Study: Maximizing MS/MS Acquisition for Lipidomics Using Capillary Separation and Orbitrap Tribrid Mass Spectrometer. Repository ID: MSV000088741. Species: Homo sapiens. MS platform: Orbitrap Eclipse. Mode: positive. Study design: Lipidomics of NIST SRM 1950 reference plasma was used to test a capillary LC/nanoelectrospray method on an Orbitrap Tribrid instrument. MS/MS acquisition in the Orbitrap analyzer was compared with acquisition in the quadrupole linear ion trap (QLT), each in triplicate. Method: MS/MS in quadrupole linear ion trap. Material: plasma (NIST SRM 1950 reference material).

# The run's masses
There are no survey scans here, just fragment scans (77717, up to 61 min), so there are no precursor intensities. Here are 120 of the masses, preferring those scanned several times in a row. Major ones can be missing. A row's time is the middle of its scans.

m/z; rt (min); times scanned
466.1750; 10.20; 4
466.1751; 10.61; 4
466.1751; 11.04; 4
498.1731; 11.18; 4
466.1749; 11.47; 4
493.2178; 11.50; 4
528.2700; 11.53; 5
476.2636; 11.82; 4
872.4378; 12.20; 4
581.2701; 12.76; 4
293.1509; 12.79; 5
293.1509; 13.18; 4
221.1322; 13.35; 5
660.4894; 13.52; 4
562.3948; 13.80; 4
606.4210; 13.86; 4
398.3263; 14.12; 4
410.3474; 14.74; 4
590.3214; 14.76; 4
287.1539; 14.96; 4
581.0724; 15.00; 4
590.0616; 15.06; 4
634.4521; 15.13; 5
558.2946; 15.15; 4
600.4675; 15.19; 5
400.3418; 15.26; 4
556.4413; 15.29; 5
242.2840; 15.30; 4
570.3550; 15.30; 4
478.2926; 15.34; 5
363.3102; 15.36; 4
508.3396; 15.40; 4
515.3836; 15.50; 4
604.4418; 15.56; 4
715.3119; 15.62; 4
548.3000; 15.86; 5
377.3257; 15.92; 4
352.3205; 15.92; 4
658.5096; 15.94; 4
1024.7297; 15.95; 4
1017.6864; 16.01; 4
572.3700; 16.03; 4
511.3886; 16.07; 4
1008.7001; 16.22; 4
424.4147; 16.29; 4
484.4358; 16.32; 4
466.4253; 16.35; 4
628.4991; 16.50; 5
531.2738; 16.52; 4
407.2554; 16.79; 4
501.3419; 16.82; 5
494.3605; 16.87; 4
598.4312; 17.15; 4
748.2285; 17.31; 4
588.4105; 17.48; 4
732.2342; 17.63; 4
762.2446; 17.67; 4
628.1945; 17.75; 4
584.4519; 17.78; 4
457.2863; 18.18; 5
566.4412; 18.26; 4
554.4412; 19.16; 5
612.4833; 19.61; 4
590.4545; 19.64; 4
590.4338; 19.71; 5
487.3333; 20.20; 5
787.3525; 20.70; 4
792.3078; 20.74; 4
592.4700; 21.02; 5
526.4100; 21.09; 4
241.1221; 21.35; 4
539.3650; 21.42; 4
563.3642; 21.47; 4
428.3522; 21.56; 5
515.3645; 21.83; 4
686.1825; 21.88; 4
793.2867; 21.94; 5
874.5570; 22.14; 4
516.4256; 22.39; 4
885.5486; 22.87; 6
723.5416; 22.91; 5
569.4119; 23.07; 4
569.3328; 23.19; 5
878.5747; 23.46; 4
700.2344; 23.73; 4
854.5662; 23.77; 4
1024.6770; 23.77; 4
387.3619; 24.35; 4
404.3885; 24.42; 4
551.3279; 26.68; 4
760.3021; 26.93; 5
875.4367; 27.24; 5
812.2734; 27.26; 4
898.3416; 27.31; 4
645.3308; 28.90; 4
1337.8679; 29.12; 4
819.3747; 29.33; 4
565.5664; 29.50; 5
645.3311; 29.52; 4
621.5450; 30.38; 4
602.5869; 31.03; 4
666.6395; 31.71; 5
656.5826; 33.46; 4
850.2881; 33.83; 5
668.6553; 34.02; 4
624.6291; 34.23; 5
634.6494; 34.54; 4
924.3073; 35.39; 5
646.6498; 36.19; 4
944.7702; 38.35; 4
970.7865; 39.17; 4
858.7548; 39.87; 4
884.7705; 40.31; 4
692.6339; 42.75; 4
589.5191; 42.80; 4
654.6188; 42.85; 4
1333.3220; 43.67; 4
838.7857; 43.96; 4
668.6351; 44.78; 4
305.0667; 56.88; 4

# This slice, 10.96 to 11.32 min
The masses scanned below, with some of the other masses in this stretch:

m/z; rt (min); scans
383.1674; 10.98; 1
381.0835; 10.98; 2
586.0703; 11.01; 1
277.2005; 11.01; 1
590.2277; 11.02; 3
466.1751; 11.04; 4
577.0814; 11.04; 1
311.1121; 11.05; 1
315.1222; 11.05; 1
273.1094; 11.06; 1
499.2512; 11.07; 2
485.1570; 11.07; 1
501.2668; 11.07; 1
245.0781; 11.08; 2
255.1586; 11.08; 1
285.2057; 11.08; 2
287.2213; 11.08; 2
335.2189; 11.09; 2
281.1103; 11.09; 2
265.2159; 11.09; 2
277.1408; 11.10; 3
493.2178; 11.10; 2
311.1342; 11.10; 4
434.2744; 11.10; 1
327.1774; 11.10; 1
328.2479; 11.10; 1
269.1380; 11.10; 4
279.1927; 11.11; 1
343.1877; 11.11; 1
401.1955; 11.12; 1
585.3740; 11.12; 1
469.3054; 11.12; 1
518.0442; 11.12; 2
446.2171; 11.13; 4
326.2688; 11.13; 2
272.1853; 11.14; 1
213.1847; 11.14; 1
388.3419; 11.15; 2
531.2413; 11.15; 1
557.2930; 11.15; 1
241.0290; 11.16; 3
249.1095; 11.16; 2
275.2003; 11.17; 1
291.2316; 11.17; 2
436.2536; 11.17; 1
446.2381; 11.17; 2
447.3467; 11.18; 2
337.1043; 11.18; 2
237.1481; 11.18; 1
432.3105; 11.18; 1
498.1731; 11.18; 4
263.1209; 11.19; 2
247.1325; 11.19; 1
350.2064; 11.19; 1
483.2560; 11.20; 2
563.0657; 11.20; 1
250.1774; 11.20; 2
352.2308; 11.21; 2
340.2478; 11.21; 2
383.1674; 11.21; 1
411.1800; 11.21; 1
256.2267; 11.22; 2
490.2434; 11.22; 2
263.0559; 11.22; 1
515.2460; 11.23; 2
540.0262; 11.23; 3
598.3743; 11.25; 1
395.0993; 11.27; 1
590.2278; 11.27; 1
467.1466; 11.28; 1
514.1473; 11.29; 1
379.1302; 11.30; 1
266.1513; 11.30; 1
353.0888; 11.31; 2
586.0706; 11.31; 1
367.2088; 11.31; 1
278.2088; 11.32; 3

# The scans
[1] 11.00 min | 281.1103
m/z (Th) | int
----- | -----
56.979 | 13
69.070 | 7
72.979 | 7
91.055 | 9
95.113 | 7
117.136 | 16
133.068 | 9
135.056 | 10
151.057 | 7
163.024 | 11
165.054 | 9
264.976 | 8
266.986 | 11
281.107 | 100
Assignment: Unknown.

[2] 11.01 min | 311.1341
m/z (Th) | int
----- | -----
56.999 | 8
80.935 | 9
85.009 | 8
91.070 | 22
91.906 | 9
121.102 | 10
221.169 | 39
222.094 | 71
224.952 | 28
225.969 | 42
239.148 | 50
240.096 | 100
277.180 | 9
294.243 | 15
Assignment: Reads as siloxane background ion. A better scan would help confirm this.

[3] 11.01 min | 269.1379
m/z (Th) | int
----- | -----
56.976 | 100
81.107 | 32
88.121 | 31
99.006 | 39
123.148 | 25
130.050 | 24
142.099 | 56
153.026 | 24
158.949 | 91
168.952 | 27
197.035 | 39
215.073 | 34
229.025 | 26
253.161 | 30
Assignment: No confident match or formula.

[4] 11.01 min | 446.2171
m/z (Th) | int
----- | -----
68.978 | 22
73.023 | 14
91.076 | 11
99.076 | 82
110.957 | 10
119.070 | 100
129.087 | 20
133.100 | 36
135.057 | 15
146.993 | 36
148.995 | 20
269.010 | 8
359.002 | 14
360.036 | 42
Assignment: Tentative composition C24H32NO7+. A better scan would help confirm this. Much of the strong signal is not assigned to this ion.

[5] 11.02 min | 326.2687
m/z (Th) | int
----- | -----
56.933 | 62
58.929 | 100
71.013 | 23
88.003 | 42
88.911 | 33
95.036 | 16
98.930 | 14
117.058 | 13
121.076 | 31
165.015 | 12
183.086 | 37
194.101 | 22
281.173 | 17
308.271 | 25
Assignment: No annotation.

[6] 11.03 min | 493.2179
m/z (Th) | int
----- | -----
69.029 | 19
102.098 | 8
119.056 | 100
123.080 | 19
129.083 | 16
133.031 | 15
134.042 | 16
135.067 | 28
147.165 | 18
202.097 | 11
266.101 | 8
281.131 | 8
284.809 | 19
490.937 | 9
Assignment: Unknown.

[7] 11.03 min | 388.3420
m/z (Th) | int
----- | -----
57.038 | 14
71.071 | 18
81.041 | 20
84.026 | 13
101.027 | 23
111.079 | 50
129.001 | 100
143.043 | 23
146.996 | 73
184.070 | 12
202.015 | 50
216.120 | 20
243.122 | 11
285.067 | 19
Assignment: Tentative composition C22H46NO4+. A better scan would help confirm this. Much of the strong signal is not assigned to this ion.

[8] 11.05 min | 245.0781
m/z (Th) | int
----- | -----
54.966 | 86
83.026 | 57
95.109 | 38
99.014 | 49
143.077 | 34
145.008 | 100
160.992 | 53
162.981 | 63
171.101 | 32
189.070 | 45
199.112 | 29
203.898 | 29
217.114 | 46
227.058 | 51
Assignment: Tentative composition C12H14NaO4+. A better scan would help confirm this. Much of the strong signal is not assigned to this ion.

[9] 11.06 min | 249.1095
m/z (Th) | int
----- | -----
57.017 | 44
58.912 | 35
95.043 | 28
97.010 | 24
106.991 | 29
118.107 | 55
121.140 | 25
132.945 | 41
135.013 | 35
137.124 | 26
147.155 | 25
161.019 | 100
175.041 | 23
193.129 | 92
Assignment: Tentative composition C12H18NaO4+. This ion alone may not settle the call. Much of the strong signal is not assigned to this ion.

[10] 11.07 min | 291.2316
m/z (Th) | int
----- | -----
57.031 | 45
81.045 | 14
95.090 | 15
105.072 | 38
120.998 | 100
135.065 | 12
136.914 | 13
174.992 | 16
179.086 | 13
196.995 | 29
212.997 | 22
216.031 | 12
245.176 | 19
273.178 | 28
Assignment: Tentative composition C19H31O2+. A better scan would help confirm this. Much of the strong signal is not assigned to this ion.

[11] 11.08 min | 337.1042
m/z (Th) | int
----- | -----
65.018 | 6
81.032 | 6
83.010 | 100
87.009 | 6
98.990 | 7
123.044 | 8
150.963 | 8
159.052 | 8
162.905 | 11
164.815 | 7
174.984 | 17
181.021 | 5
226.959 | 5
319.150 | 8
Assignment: Tentative composition C18H18NaO5+.
Annotated peaks: 83.010 C2H4NaO2+; 123.044 C7H7O2+; 150.963 C4NaO5+

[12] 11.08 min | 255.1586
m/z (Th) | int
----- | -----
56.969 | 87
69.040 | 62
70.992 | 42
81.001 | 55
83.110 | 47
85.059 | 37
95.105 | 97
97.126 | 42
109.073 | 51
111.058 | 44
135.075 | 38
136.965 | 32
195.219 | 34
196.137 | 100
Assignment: No annotation.

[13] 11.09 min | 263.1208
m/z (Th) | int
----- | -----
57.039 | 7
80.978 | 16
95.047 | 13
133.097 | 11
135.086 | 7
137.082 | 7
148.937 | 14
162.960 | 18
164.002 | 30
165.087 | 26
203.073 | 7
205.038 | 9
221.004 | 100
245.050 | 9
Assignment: Unknown.

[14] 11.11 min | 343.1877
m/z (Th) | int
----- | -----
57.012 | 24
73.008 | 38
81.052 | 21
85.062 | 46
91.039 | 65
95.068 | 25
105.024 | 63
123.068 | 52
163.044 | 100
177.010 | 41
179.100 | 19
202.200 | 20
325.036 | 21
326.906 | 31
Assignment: Not annotated.

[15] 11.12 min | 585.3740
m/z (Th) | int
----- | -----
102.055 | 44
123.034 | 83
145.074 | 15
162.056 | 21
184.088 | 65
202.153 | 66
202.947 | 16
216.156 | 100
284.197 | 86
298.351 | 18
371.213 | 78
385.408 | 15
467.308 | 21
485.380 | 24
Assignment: Not annotated.

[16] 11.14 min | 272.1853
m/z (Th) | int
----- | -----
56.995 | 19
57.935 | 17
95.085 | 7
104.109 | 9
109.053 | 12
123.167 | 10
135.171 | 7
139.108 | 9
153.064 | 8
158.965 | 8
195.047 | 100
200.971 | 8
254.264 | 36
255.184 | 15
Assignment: Tentative composition C14H26NO4+. A better scan would help confirm this. Much of the strong signal is not assigned to this ion.

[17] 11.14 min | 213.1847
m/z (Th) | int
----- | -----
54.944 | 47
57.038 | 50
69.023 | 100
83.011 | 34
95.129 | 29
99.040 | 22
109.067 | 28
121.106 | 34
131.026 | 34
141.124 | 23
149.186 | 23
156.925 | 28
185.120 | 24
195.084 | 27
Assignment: Tentative composition C13H25O2+. Much of the strong signal is not assigned to this ion.

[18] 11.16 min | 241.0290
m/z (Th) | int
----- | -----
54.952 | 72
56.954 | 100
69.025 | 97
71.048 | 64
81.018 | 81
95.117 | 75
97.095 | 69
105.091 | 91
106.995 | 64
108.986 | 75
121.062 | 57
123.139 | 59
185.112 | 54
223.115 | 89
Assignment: Mass differences fit C5H8O4 to 108.986.

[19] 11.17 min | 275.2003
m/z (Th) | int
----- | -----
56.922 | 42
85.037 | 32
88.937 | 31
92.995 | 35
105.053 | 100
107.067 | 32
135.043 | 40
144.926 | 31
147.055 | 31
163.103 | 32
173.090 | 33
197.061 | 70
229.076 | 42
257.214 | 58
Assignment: Tentative composition C18H27O2+.

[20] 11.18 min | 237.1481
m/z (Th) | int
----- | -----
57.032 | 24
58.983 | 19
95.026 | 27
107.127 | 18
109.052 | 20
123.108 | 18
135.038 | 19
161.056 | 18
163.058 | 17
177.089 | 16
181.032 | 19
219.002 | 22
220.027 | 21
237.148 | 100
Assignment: Tentative composition C14H21O3+. A better scan would help confirm this. Much of the strong signal is not assigned to this ion.

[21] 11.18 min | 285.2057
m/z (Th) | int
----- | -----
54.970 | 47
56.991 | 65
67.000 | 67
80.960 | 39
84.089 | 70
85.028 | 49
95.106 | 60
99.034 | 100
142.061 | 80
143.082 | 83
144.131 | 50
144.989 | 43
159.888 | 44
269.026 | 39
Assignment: Unassigned.

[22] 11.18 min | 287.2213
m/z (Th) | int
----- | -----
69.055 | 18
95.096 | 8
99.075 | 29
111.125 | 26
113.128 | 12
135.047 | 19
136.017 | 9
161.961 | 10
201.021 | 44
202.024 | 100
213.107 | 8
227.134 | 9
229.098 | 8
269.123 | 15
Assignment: Tentative composition C16H31O4+. A better scan would help confirm this. Much of the strong signal is not assigned to this ion.

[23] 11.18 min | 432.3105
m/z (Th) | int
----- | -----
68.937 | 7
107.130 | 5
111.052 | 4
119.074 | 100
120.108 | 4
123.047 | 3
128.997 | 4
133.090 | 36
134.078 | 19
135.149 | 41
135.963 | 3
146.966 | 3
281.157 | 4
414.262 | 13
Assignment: Tentative composition C26H42NO4+. A better scan would help confirm this.

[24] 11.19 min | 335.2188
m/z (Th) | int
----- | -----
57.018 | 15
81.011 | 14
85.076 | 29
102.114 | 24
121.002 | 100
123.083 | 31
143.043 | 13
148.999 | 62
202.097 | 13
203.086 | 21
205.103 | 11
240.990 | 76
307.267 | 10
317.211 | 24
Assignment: No confident match or formula.

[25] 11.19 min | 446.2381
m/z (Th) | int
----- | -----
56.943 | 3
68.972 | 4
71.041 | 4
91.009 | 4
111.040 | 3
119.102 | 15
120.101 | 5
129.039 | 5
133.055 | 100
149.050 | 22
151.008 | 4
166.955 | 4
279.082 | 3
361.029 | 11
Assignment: Tentative composition C21H36NO9+. A better scan would help confirm this. Much of the strong signal is not assigned to this ion.

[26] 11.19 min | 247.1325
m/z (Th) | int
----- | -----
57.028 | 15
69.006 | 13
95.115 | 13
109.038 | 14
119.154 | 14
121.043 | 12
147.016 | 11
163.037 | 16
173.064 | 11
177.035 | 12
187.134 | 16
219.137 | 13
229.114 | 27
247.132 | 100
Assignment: Mass differences fit CO to 219.137.

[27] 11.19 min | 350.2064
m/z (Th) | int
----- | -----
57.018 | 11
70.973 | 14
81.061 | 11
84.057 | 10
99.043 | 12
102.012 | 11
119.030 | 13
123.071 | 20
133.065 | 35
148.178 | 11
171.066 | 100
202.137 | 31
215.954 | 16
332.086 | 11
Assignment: Not annotated.

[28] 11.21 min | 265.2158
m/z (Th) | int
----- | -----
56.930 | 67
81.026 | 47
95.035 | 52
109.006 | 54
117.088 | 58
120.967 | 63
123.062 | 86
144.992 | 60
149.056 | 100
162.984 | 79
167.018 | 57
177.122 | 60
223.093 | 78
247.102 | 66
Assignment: No annotation.

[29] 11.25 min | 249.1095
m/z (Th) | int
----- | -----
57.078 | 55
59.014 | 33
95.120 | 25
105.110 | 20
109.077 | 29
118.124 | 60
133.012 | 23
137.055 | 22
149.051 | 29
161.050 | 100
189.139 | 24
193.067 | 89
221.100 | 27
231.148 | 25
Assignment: Composition C12H18NaO4+; not identified further. This ion alone may not settle the call. Much of the strong signal is not assigned to this ion.

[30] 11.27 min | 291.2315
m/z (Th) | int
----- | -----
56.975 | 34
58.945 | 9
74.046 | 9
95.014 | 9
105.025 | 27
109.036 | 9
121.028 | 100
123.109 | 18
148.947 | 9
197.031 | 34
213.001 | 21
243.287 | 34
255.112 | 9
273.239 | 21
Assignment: Tentative composition C19H31O2+. A better scan would help confirm this.

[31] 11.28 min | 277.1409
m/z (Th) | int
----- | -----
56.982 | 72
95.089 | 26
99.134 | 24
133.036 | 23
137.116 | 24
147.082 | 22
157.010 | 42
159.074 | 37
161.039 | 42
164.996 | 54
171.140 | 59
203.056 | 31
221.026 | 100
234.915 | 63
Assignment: Tentative composition C14H22NaO4+. This ion alone may not settle the call. Much of the strong signal is not assigned to this ion.

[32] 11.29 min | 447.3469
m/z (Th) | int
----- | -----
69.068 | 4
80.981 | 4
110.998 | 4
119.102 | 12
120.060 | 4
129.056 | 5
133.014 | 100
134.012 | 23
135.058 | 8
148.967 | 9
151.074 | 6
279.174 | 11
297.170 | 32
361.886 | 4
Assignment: Tentative composition C28H47O4+. A better scan would help confirm this. Much of the strong signal is not assigned to this ion.

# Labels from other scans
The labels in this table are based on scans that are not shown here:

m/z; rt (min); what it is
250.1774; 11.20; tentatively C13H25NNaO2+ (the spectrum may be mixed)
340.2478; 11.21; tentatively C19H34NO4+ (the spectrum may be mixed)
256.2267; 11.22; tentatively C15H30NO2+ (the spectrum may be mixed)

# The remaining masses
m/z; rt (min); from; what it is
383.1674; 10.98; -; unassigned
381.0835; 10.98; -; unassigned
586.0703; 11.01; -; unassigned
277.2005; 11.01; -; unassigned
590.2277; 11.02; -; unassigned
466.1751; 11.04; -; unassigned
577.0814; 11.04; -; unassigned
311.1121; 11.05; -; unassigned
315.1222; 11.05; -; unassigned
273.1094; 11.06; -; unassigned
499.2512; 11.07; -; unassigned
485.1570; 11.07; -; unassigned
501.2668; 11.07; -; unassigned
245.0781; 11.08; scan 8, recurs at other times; tentatively C12H14NaO4+ (the spectrum may be mixed) (perhaps background, or a peak's tail)
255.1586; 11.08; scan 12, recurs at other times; unassigned (perhaps background, or a peak's tail)
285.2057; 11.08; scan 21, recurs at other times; unassigned (perhaps background, or a peak's tail)
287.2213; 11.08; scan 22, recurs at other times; tentatively C16H31O4+ (the spectrum may be mixed) (perhaps background, or a peak's tail)
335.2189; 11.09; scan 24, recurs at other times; unassigned (perhaps background, or a peak's tail)
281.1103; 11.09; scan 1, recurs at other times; unassigned (perhaps background, or a peak's tail)
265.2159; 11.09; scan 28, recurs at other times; unassigned (perhaps background, or a peak's tail)
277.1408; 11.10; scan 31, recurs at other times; tentatively C14H22NaO4+ (the spectrum may be mixed) (perhaps background, or a peak's tail)
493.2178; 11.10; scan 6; unassigned
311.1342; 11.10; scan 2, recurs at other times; probably a siloxane background ion (perhaps background, or a peak's tail)
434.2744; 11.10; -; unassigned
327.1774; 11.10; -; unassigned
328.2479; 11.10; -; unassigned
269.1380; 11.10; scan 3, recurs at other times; unassigned (perhaps background, or a peak's tail)
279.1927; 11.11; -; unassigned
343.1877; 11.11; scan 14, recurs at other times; unassigned (perhaps background, or a peak's tail)
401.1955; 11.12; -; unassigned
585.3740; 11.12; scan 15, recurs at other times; unassigned (perhaps background, or a peak's tail)
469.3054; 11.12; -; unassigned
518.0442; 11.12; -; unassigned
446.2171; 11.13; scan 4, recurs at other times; tentatively C24H32NO7+ (the spectrum may be mixed) (perhaps background, or a peak's tail)
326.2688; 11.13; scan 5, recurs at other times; unassigned (perhaps background, or a peak's tail)
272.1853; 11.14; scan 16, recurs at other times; tentatively C14H26NO4+ (the spectrum may be mixed) (perhaps background, or a peak's tail)
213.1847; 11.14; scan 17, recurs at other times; tentatively C13H25O2+ (the spectrum may be mixed) (perhaps background, or a peak's tail)
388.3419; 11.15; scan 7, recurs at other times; tentatively C22H46NO4+ (the spectrum may be mixed) (perhaps background, or a peak's tail)
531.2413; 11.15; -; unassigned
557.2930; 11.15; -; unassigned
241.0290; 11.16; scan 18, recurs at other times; unassigned (perhaps background, or a peak's tail)
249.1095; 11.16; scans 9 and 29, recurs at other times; tentatively C12H18NaO4+ (the spectrum may be mixed) (perhaps background, or a peak's tail)
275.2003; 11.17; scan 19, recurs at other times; tentatively C18H27O2+ (perhaps background, or a peak's tail)
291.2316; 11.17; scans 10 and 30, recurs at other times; tentatively C19H31O2+ (the spectrum may be mixed) (perhaps background, or a peak's tail)
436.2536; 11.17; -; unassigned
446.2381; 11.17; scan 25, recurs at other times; tentatively C21H36NO9+ (the spectrum may be mixed) (perhaps background, or a peak's tail)
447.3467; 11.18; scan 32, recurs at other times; tentatively C28H47O4+ (the spectrum may be mixed) (perhaps background, or a peak's tail)
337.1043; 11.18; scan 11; tentatively C18H18NaO5+
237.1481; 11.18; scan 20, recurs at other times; tentatively C14H21O3+ (the spectrum may be mixed) (perhaps background, or a peak's tail)
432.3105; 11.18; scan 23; tentatively C26H42NO4+
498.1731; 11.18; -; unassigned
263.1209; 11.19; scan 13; unassigned
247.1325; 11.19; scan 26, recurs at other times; unassigned (perhaps background, or a peak's tail)
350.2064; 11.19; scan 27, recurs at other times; unassigned (perhaps background, or a peak's tail)
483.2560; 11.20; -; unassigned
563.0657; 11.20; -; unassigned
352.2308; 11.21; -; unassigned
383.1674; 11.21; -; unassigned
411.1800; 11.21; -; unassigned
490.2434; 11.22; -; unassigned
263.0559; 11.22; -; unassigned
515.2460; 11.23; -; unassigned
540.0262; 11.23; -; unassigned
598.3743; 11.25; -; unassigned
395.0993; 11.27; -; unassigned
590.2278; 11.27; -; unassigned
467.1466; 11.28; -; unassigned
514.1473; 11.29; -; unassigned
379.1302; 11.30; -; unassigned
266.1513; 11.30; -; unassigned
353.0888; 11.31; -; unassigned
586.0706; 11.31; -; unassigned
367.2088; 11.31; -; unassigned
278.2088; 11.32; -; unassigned